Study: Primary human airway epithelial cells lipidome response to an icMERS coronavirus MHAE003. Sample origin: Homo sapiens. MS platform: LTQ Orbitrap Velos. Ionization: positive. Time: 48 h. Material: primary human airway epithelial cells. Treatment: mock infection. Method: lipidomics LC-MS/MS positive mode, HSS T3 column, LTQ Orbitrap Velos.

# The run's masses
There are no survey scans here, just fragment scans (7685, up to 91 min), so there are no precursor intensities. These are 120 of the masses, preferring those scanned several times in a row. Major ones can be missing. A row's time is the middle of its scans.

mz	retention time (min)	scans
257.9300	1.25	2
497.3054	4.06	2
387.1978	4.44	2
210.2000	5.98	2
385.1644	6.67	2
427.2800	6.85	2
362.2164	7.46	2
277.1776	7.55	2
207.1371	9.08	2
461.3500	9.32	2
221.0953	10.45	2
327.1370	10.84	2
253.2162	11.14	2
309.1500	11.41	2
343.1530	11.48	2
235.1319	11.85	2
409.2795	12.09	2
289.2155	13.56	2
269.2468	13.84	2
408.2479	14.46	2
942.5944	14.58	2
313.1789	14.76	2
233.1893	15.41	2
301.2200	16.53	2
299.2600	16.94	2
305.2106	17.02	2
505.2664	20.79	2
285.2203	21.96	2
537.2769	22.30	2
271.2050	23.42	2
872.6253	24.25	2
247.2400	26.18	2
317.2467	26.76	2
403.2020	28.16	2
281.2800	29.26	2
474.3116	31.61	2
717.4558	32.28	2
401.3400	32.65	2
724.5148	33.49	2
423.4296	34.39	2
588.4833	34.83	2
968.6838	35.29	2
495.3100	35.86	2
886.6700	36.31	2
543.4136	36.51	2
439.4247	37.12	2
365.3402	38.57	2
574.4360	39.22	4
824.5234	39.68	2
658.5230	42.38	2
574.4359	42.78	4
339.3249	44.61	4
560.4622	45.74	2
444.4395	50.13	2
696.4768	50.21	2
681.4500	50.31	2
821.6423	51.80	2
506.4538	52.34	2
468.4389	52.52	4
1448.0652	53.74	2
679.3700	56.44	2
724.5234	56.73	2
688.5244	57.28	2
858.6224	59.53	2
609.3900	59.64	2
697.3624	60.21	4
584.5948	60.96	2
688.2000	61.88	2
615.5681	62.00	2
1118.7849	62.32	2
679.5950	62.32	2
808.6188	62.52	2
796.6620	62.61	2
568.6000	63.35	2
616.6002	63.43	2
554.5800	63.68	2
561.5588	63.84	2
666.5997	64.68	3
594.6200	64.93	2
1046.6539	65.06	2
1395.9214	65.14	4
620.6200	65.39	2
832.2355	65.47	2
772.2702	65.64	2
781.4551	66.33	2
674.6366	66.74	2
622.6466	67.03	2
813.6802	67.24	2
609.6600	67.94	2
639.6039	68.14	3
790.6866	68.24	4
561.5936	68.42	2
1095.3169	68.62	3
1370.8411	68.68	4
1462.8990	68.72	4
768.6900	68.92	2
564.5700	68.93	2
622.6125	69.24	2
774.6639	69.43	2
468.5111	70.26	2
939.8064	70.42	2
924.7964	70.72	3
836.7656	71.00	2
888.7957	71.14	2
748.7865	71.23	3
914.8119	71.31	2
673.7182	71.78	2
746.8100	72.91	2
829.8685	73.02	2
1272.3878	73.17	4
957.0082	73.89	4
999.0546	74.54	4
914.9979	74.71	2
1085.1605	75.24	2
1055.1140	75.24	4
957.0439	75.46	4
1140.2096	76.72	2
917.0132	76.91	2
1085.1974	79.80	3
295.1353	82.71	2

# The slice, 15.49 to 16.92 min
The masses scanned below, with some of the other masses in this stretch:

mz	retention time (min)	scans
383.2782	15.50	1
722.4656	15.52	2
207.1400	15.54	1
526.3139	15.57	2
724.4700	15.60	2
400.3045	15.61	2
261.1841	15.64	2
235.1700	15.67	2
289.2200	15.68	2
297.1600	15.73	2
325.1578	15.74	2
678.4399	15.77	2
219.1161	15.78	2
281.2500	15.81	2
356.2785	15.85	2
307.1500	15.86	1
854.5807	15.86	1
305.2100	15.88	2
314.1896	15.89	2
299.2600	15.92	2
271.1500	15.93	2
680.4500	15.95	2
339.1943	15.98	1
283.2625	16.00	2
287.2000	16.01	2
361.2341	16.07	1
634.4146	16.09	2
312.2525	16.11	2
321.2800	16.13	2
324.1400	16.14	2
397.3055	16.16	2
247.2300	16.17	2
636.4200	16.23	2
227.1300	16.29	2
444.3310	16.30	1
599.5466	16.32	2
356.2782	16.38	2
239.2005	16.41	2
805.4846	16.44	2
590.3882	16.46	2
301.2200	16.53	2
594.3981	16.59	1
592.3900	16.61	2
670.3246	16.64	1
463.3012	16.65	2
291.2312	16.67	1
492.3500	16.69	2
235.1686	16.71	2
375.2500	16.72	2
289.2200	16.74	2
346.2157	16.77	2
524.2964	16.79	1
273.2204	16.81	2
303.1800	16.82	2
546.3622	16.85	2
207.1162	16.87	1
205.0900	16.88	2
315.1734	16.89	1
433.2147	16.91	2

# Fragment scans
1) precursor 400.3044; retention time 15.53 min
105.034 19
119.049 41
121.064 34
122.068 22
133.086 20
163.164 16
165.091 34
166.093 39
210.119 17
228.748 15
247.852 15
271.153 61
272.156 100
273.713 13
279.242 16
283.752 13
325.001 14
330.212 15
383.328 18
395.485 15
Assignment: Likely formula C22H38O5 ([M+NH4]+, ion C22H42NO5+). Some main peaks are unassigned, so the spectrum may be mixed.

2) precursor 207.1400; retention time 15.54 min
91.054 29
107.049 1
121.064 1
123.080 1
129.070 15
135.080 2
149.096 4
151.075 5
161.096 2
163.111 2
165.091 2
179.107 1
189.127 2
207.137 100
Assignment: Likely formula C13H18O2 ([M+H]+, ion C13H19O2+). (p = 0.78).
Assigned peaks:
m/z 91.054 C7H7+
m/z 123.080 C8H11O+ loss of C5H8O
m/z 129.070 C10H9+
m/z 135.080 C9H11O+ loss of C4H8O
m/z 149.096 C10H13O+ loss of C3H6O
m/z 151.075 C9H11O2+ loss of C4H8
m/z 161.096 C11H13O+ loss of C2H6O
m/z 163.111 C11H15O+ loss of C2H4O
m/z 165.091 C10H13O2+ loss of C3H6
m/z 189.127 C13H17O+ loss of H2O
m/z 207.137 C13H19O2+ (precursor)

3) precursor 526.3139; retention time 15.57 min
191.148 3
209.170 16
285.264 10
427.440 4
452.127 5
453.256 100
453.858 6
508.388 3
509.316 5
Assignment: The ion is C31H44NO6+. This scan alone may not settle the call. Some main peaks are unassigned, so the spectrum may be mixed.

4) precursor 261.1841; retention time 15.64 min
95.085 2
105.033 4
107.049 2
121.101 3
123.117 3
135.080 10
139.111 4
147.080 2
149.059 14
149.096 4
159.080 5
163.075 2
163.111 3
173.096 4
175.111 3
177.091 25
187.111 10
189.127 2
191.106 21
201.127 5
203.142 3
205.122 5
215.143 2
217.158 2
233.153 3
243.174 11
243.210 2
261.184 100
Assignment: The ion is C17H25O2+. (p = 0.98).
Assigned peaks:
m/z 95.085 C7H11+
m/z 105.033 C7H5O+
m/z 107.049 C7H7O+
m/z 121.101 C9H13+
m/z 123.117 C9H15+
m/z 135.080 C9H11O+
m/z 139.111 C9H15O+
m/z 147.080 C10H11O+
m/z 149.059 C9H9O2+
m/z 149.096 C10H13O+
m/z 159.080 C11H11O+
m/z 163.075 C10H11O2+ loss of C7H14
m/z 163.111 C11H15O+ loss of C6H10O
m/z 173.096 C12H13O+ loss of C5H12O
m/z 175.111 C12H15O+ loss of C5H10O
m/z 177.091 C11H13O2+ loss of C6H12
m/z 187.111 C13H15O+ loss of C4H10O
m/z 189.127 C13H17O+ loss of C4H8O
m/z 191.106 C12H15O2+ loss of C5H10
m/z 201.127 C14H17O+ loss of C3H8O
m/z 203.142 C14H19O+ loss of C3H6O
m/z 205.122 C13H17O2+ loss of C4H8
m/z 215.143 C15H19O+ loss of C2H6O
m/z 217.158 C15H21O+ loss of C2H4O
m/z 233.153 C15H21O2+ loss of C2H4
m/z 243.174 C17H23O+ loss of H2O
m/z 261.184 C17H25O2+ (precursor)

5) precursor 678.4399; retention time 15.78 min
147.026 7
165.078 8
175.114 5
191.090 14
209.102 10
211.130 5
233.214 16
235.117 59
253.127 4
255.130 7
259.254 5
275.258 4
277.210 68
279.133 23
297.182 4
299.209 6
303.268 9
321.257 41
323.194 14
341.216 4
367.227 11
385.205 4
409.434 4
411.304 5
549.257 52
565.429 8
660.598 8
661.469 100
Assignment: The ion is C34H64NO12+. This scan alone may not settle the call. Some main peaks are unassigned, so the spectrum may be mixed.

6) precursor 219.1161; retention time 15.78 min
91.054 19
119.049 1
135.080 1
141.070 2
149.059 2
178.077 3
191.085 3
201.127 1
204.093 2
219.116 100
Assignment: Tentative composition C17H15+. (p = 0.51).
Chance of each structure for C17H16O [M+H-H2O]+:
OCC12CCC(c3ccccc31)c1ccccc12 16%
2-benzhydrylidenecyclobutan-1-ol, OC1CCC1=C(c1ccccc1)c1ccccc1 4%
OCC1CC2c3ccccc3C1c1ccccc12 3%
none of these 77%
Assigned peaks:
m/z 91.054 C7H7+
m/z 141.070 C11H9+ loss of C6H6
m/z 178.077 C14H10+•
m/z 191.085 C15H11+ loss of C2H4
m/z 204.093 C16H12+•
m/z 219.116 C17H15+ (precursor)

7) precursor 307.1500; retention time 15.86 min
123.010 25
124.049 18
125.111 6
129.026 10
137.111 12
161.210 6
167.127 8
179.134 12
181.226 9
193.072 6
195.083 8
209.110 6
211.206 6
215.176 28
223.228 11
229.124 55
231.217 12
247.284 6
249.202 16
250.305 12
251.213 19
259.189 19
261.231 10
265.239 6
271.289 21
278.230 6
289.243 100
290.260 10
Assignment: Tentative composition C15H24NaO5+. Some main peaks are unassigned, so the spectrum may be mixed.

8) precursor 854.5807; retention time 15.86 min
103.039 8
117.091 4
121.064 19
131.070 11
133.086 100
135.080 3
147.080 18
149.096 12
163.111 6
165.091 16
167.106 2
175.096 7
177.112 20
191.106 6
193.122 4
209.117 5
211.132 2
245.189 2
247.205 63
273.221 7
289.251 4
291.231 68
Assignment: [M+NH4]+ of C43H80O15; a weak lead is CCCCCCCCCc1ccc(OCCOCCOCCOCCOCCOCCOCCOCCOCCOCCOCCOCCOCCOCCO)cc1 or something close to it. (p = 0.52). Class: Phenol ethers.
Chance of each structure for C43H80O15 [M+NH4]+:
CCCCCCCCCc1ccc(OCCOCCOCCOCCOCCOCCOCCOCCOCCOCCOCCOCCOCCOCCO)cc1 23%
CCC(C)CCC(CC)c1ccc(OCCOCCOCCOCCOCCOCCOCCOCCOCCOCCOCCOCCOCCOCCO)cc1 4%
CCCCCCC(C)(C)c1ccc(OCCOCCOCCOCCOCCOCCOCCOCCOCCOCCOCCOCCOCCOCCO)cc1 3%
none of these 70%
Assigned peaks:
m/z 103.039 C4H7O3+
m/z 117.091 C6H13O2+
m/z 121.064 C8H9O+
m/z 131.070 C6H11O3+
m/z 133.086 C6H13O3+
m/z 147.080 C10H11O+
m/z 149.096 C10H13O+
m/z 163.111 C11H15O+
m/z 165.091 C10H13O2+
m/z 175.096 C8H15O4+
m/z 177.112 C8H17O4+
m/z 191.106 C12H15O2+
m/z 193.122 C12H17O2+
m/z 209.117 C12H17O3+
m/z 247.205 C17H27O+
m/z 273.221 C19H29O+
m/z 291.231 C19H31O2+

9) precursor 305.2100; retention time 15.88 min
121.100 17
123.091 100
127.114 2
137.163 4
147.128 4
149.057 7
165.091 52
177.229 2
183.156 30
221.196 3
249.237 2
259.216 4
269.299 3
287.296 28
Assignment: Tentative composition C19H29O3+. Some main peaks are unassigned, so the spectrum may be mixed.

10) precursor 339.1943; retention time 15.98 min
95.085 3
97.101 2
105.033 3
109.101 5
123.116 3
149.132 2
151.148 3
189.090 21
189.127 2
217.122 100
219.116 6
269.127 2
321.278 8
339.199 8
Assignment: The ion is C22H27O3+. (p = 1.00).
Assigned peaks:
m/z 109.101 C8H13+
m/z 189.090 C12H13O2+
m/z 217.122 C14H17O2+
m/z 219.116 C17H15+

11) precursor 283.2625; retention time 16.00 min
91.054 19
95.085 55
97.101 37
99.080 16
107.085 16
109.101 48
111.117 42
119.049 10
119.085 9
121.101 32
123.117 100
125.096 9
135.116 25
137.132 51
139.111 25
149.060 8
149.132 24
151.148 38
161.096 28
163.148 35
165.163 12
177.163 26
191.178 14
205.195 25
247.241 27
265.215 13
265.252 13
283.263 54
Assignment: Likely formula C18H34O2 ([M+H]+, ion C18H35O2+). (p = 0.91).
Assigned peaks:
m/z 91.054 C7H7+
m/z 95.085 C7H11+
m/z 97.101 C7H13+
m/z 99.080 C6H11O+
m/z 107.085 C8H11+
m/z 109.101 C8H13+
m/z 111.117 C8H15+
m/z 119.085 C9H11+
m/z 121.101 C9H13+
m/z 123.117 C9H15+
m/z 125.096 C8H13O+
m/z 135.116 C10H15+
m/z 137.132 C10H17+
m/z 139.111 C9H15O+
m/z 149.132 C11H17+
m/z 151.148 C11H19+
m/z 165.163 C12H21+
m/z 205.195 C15H25+
m/z 247.241 C18H31+ loss of 2 H2O
m/z 265.252 C18H33O+ loss of H2O
m/z 283.263 C18H35O2+ (precursor)

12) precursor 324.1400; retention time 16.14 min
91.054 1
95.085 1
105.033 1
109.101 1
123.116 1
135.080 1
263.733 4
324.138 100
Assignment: Low-mass fragments fit 123.116 C9H15+, 109.101 C8H13+, 95.085 C7H11+, 91.054 C7H7+.

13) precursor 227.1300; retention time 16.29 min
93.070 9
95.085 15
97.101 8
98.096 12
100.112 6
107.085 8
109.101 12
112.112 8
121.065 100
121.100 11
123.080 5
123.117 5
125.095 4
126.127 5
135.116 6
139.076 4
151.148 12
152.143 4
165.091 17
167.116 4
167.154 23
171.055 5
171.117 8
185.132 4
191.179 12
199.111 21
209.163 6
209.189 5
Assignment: Low-mass fragments fit 171.117 C13H15+, 167.154 C10H19N2+, 151.148 C11H19+, 135.116 C10H15+, 126.127 C8H16N+, 123.117 C9H15+, 121.100 C9H13+, 112.112 C7H14N+, 109.101 C8H13+, 107.085 C8H11+, 100.112 C6H14N+, 98.096 C6H12N+, 97.101 C7H13+, 95.085 C7H11+, 93.070 C7H9+.

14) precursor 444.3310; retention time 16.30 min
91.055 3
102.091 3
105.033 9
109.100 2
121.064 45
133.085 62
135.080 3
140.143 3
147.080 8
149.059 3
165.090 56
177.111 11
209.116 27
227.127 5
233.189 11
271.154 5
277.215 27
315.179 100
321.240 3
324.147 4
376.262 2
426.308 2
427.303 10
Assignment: [M+NH4]+ of C24H42O6, probably CC(C)(C)CC(C)(C)c1ccc(OCCOCCOCCOCCOCCO)cc1. (p = 0.71). Class: Benzene and substituted derivatives.
Chance of each structure for C24H42O6 [M+NH4]+:
CC(C)(C)CC(C)(C)c1ccc(OCCOCCOCCOCCOCCO)cc1 71%
CCCCCC(C)(C)c1ccc(OCCOCCOCCOCCOCCO)cc1 4%
none of these 25%
Assigned peaks:
m/z 105.033 C7H5O+
m/z 121.064 C8H9O+
m/z 147.080 C10H11O+
m/z 165.090 C10H13O2+
m/z 209.116 C12H17O3+
m/z 227.127 C12H19O4+
m/z 233.189 C16H25O+ from *CCOc1ccc(C(C)(C)CC(C)(C)C)cc1
m/z 271.154 C14H23O5+
m/z 315.179 C16H27O6+ from *c1ccc(OCCOCCOCCOCCOCCO)cc1
m/z 427.303 C24H43O6+ loss of NH3

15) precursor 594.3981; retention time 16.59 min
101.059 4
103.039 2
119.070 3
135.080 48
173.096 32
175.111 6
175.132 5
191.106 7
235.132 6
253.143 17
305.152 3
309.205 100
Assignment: Likely formula C33H52O8 ([M+NH4]+, ion C33H56NO8+). (p = 0.99). Class: Benzene and substituted derivatives.
Chance of each structure for C33H52O8 [M+NH4]+:
CCCCOCCOCC(O)COc1ccc(C(C)(C)c2ccc(OCC(O)COCCOCCCC)cc2)cc1 (in silico) 21%
none of these 79%
Assigned peaks:
m/z 135.080 C9H11O+
m/z 173.096 C12H13O+
m/z 175.111 C12H15O+
m/z 175.132 C9H19O3+
m/z 191.106 C12H15O2+
m/z 235.132 C14H19O3+
m/z 253.143 C14H21O4+
m/z 309.205 C18H29O4+

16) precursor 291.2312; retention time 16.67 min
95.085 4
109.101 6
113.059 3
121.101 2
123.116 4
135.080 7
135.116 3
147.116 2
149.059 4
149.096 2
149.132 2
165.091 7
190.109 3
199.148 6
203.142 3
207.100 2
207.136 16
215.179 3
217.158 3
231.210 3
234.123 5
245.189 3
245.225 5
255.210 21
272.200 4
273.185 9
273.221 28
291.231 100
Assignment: The ion is C19H31O2+. (p = 1.00).
Assigned peaks:
m/z 95.085 C7H11+
m/z 109.101 C8H13+
m/z 113.059 C6H9O2+
m/z 121.101 C9H13+
m/z 123.116 C9H15+
m/z 135.080 C9H11O+
m/z 135.116 C10H15+
m/z 147.116 C11H15+
m/z 149.059 C9H9O2+
m/z 149.096 C10H13O+
m/z 149.132 C11H17+
m/z 165.091 C10H13O2+
m/z 203.142 C14H19O+ loss of C5H12O
m/z 207.136 C13H19O2+ loss of C6H12
m/z 215.179 C16H23+ loss of C3H8O2
m/z 217.158 C15H21O+ loss of C4H10O
m/z 231.210 C17H27+ loss of C2H4O2
m/z 245.189 C17H25O+ loss of C2H6O
m/z 245.225 C18H29+ loss of CH2O2
m/z 255.210 C19H27+ loss of 2 H2O
m/z 273.221 C19H29O+ loss of H2O
m/z 291.231 C19H31O2+ (precursor)

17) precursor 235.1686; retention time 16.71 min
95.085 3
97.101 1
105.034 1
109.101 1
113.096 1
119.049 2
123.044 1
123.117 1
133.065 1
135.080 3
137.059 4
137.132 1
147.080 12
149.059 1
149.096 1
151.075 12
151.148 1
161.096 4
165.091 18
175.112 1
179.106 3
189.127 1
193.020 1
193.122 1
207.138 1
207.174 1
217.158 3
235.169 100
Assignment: Likely formula C15H22O2 ([M+H]+, ion C15H23O2+). (p = 0.96). Class: Organooxygen compounds.
Assigned peaks:
m/z 95.085 C7H11+
m/z 97.101 C7H13+
m/z 105.034 C7H5O+
m/z 109.101 C8H13+
m/z 113.096 C7H13O+
m/z 119.049 C8H7O+
m/z 123.044 C7H7O2+
m/z 123.117 C9H15+
m/z 133.065 C9H9O+
m/z 135.080 C9H11O+
m/z 137.059 C8H9O2+ loss of C7H14
m/z 137.132 C10H17+ loss of C5H6O2
m/z 147.080 C10H11O+ loss of C5H12O
m/z 149.059 C9H9O2+ loss of C6H14
m/z 149.096 C10H13O+ loss of C5H10O
m/z 151.075 C9H11O2+ loss of C6H12
m/z 151.148 C11H19+ loss of C4H4O2
m/z 161.096 C11H13O+ loss of C4H10O
m/z 165.091 C10H13O2+ loss of C5H10
m/z 175.112 C12H15O+ loss of C3H8O
m/z 179.106 C11H15O2+ loss of C4H8
m/z 189.127 C13H17O+ loss of C2H6O
m/z 193.122 C12H17O2+ loss of C3H6
m/z 207.138 C13H19O2+ loss of C2H4
m/z 217.158 C15H21O+ loss of H2O
m/z 235.169 C15H23O2+ (precursor)

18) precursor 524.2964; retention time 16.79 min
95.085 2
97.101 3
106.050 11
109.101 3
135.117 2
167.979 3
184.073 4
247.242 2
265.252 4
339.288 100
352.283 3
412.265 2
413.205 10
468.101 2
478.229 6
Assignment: Likely formula C24H46NO9P ([M+H]+, ion C24H47NO9P+). (p = 0.99). Class: Glycerophospholipids.
Assigned peaks:
m/z 106.050 C3H8NO3+
m/z 184.073 C5H15NO4P+
m/z 265.252 C18H33O+
m/z 339.288 C21H39O3+
m/z 413.205 C21H34O6P+

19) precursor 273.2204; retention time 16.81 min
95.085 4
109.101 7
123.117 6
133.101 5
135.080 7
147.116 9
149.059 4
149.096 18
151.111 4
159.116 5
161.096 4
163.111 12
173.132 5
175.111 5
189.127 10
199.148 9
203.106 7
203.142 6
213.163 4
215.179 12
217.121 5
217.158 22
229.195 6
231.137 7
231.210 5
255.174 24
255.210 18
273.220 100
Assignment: The ion is C19H29O+. (p = 1.00).
Assigned peaks:
m/z 95.085 C7H11+
m/z 109.101 C8H13+
m/z 123.117 C9H15+
m/z 133.101 C10H13+
m/z 135.080 C9H11O+
m/z 147.116 C11H15+
m/z 149.096 C10H13O+
m/z 151.111 C10H15O+
m/z 159.116 C12H15+
m/z 161.096 C11H13O+
m/z 163.111 C11H15O+
m/z 173.132 C13H17+
m/z 175.111 C12H15O+ loss of C7H14
m/z 189.127 C13H17O+ loss of C6H12
m/z 199.148 C15H19+ loss of C4H10O
m/z 203.142 C14H19O+ loss of C5H10
m/z 213.163 C16H21+ loss of C3H8O
m/z 215.179 C16H23+ loss of C3H6O
m/z 217.158 C15H21O+ loss of C4H8
m/z 229.195 C17H25+ loss of C2H4O
m/z 231.210 C17H27+ loss of C2H2O
m/z 255.210 C19H27+ loss of H2O
m/z 273.220 C19H29O+ (precursor)

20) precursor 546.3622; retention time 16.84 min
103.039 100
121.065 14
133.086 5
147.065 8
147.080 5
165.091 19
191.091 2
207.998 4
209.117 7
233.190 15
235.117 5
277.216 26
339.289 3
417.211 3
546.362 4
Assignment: Likely formula C28H48O9 ([M+NH4]+, ion C28H52NO9+). (p = 0.99). Class: Benzene and substituted derivatives.
Chance of each structure for C28H48O9 [M+NH4]+:
CC(C)(C)CC(C)(C)c1ccc(OCCOCCOCCOCCOCCOCCOCC(=O)O)cc1 (in silico) 21%
none of these 79%
Assigned peaks:
m/z 103.039 C4H7O3+
m/z 121.065 C8H9O+
m/z 133.086 C6H13O3+
m/z 147.065 C6H11O4+
m/z 147.080 C10H11O+
m/z 165.091 C10H13O2+
m/z 209.117 C12H17O3+
m/z 233.190 C16H25O+
m/z 235.117 C10H19O6+
m/z 277.216 C18H29O2+
m/z 546.362 C28H52NO9+ (precursor)

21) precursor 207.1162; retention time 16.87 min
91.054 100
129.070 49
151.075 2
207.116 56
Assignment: Tentative composition C16H15+. (p = 0.51).
Assigned peaks:
m/z 91.054 C7H7+
m/z 129.070 C10H9+ loss of C6H6
m/z 207.116 C16H15+ (precursor)

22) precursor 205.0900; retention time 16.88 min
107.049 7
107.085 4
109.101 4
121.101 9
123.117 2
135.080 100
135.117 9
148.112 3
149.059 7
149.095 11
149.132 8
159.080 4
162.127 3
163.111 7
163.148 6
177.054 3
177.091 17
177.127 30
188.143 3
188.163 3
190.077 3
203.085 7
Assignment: Unassigned.

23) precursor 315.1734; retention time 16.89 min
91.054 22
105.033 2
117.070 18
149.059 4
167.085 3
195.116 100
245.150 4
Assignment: Tentative composition C23H23O+. (p = 0.50).
Chance of each structure for C23H22O [M+H]+:
1,3,4-triphenylpentan-1-one, CC(c1ccccc1)C(CC(=O)c1ccccc1)c1ccccc1 9%
1,3,5-triphenylpentan-1-one, O=C(CC(CCc1ccccc1)c1ccccc1)c1ccccc1 4%
CCC(CC(=O)c1ccccc1)(c1ccccc1)c1ccccc1 (in silico) 3%
none of these 84%
Assigned peaks:
m/z 91.054 C7H7+
m/z 117.070 C9H9+
m/z 195.116 C15H15+

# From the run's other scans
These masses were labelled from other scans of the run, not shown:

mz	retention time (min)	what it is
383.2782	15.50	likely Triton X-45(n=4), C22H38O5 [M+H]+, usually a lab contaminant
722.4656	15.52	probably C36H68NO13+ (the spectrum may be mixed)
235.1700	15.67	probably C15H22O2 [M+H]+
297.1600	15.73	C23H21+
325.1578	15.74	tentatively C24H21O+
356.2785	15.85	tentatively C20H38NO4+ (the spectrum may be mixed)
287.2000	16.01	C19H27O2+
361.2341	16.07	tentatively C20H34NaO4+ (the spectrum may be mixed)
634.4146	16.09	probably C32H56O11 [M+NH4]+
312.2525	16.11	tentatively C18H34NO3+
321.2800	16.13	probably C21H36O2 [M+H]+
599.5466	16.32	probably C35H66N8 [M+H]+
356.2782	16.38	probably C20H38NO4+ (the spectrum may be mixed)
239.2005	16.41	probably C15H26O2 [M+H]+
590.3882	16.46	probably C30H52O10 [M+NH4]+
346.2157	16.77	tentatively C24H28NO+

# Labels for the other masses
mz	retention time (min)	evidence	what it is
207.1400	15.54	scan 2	probably C13H18O2 [M+H]+
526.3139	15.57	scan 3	probably C31H44NO6+ (the spectrum may be mixed)
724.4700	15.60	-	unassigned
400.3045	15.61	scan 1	probably C22H38O5 [M+NH4]+ (the spectrum may be mixed)
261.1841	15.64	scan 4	C17H25O2+
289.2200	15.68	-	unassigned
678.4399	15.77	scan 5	probably C34H64NO12+ (the spectrum may be mixed)
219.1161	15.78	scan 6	tentatively C17H15+
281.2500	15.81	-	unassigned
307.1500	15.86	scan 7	tentatively C15H24NaO5+ (the spectrum may be mixed)
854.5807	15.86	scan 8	tentatively CCCCCCCCCc1ccc(OCCOCCOCCOCCOCCOCCOCCOCCOCCOCCOCCOCCOCCOCCO)cc1 or an isomer, C43H80O15 [M+NH4]+, usually a lab contaminant
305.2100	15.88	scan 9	tentatively C19H29O3+ (the spectrum may be mixed)
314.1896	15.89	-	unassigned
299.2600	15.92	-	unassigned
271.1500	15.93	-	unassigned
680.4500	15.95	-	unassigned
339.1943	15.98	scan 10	C22H27O3+
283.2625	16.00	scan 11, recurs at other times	probably C18H34O2 [M+H]+ (perhaps background, or a peak's tail)
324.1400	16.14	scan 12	unassigned
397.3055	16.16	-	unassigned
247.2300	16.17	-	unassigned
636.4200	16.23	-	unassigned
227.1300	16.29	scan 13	unassigned
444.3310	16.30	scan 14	likely CC(C)(C)CC(C)(C)c1ccc(OCCOCCOCCOCCOCCO)cc1, C24H42O6 [M+NH4]+, usually a lab contaminant
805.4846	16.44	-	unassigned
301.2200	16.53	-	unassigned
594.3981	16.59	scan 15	probably C33H52O8 [M+NH4]+
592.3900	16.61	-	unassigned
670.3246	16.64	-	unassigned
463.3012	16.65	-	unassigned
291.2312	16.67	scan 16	C19H31O2+
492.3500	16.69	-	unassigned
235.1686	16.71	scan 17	probably C15H22O2 [M+H]+
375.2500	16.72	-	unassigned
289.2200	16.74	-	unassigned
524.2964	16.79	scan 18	probably C24H46NO9P [M+H]+
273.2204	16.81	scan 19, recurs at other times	C19H29O+ (perhaps background, or a peak's tail)
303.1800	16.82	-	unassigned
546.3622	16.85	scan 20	probably C28H48O9 [M+NH4]+
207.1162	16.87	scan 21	tentatively C16H15+
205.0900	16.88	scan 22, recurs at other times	unassigned (perhaps background, or a peak's tail)
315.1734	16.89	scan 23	tentatively C23H23O+
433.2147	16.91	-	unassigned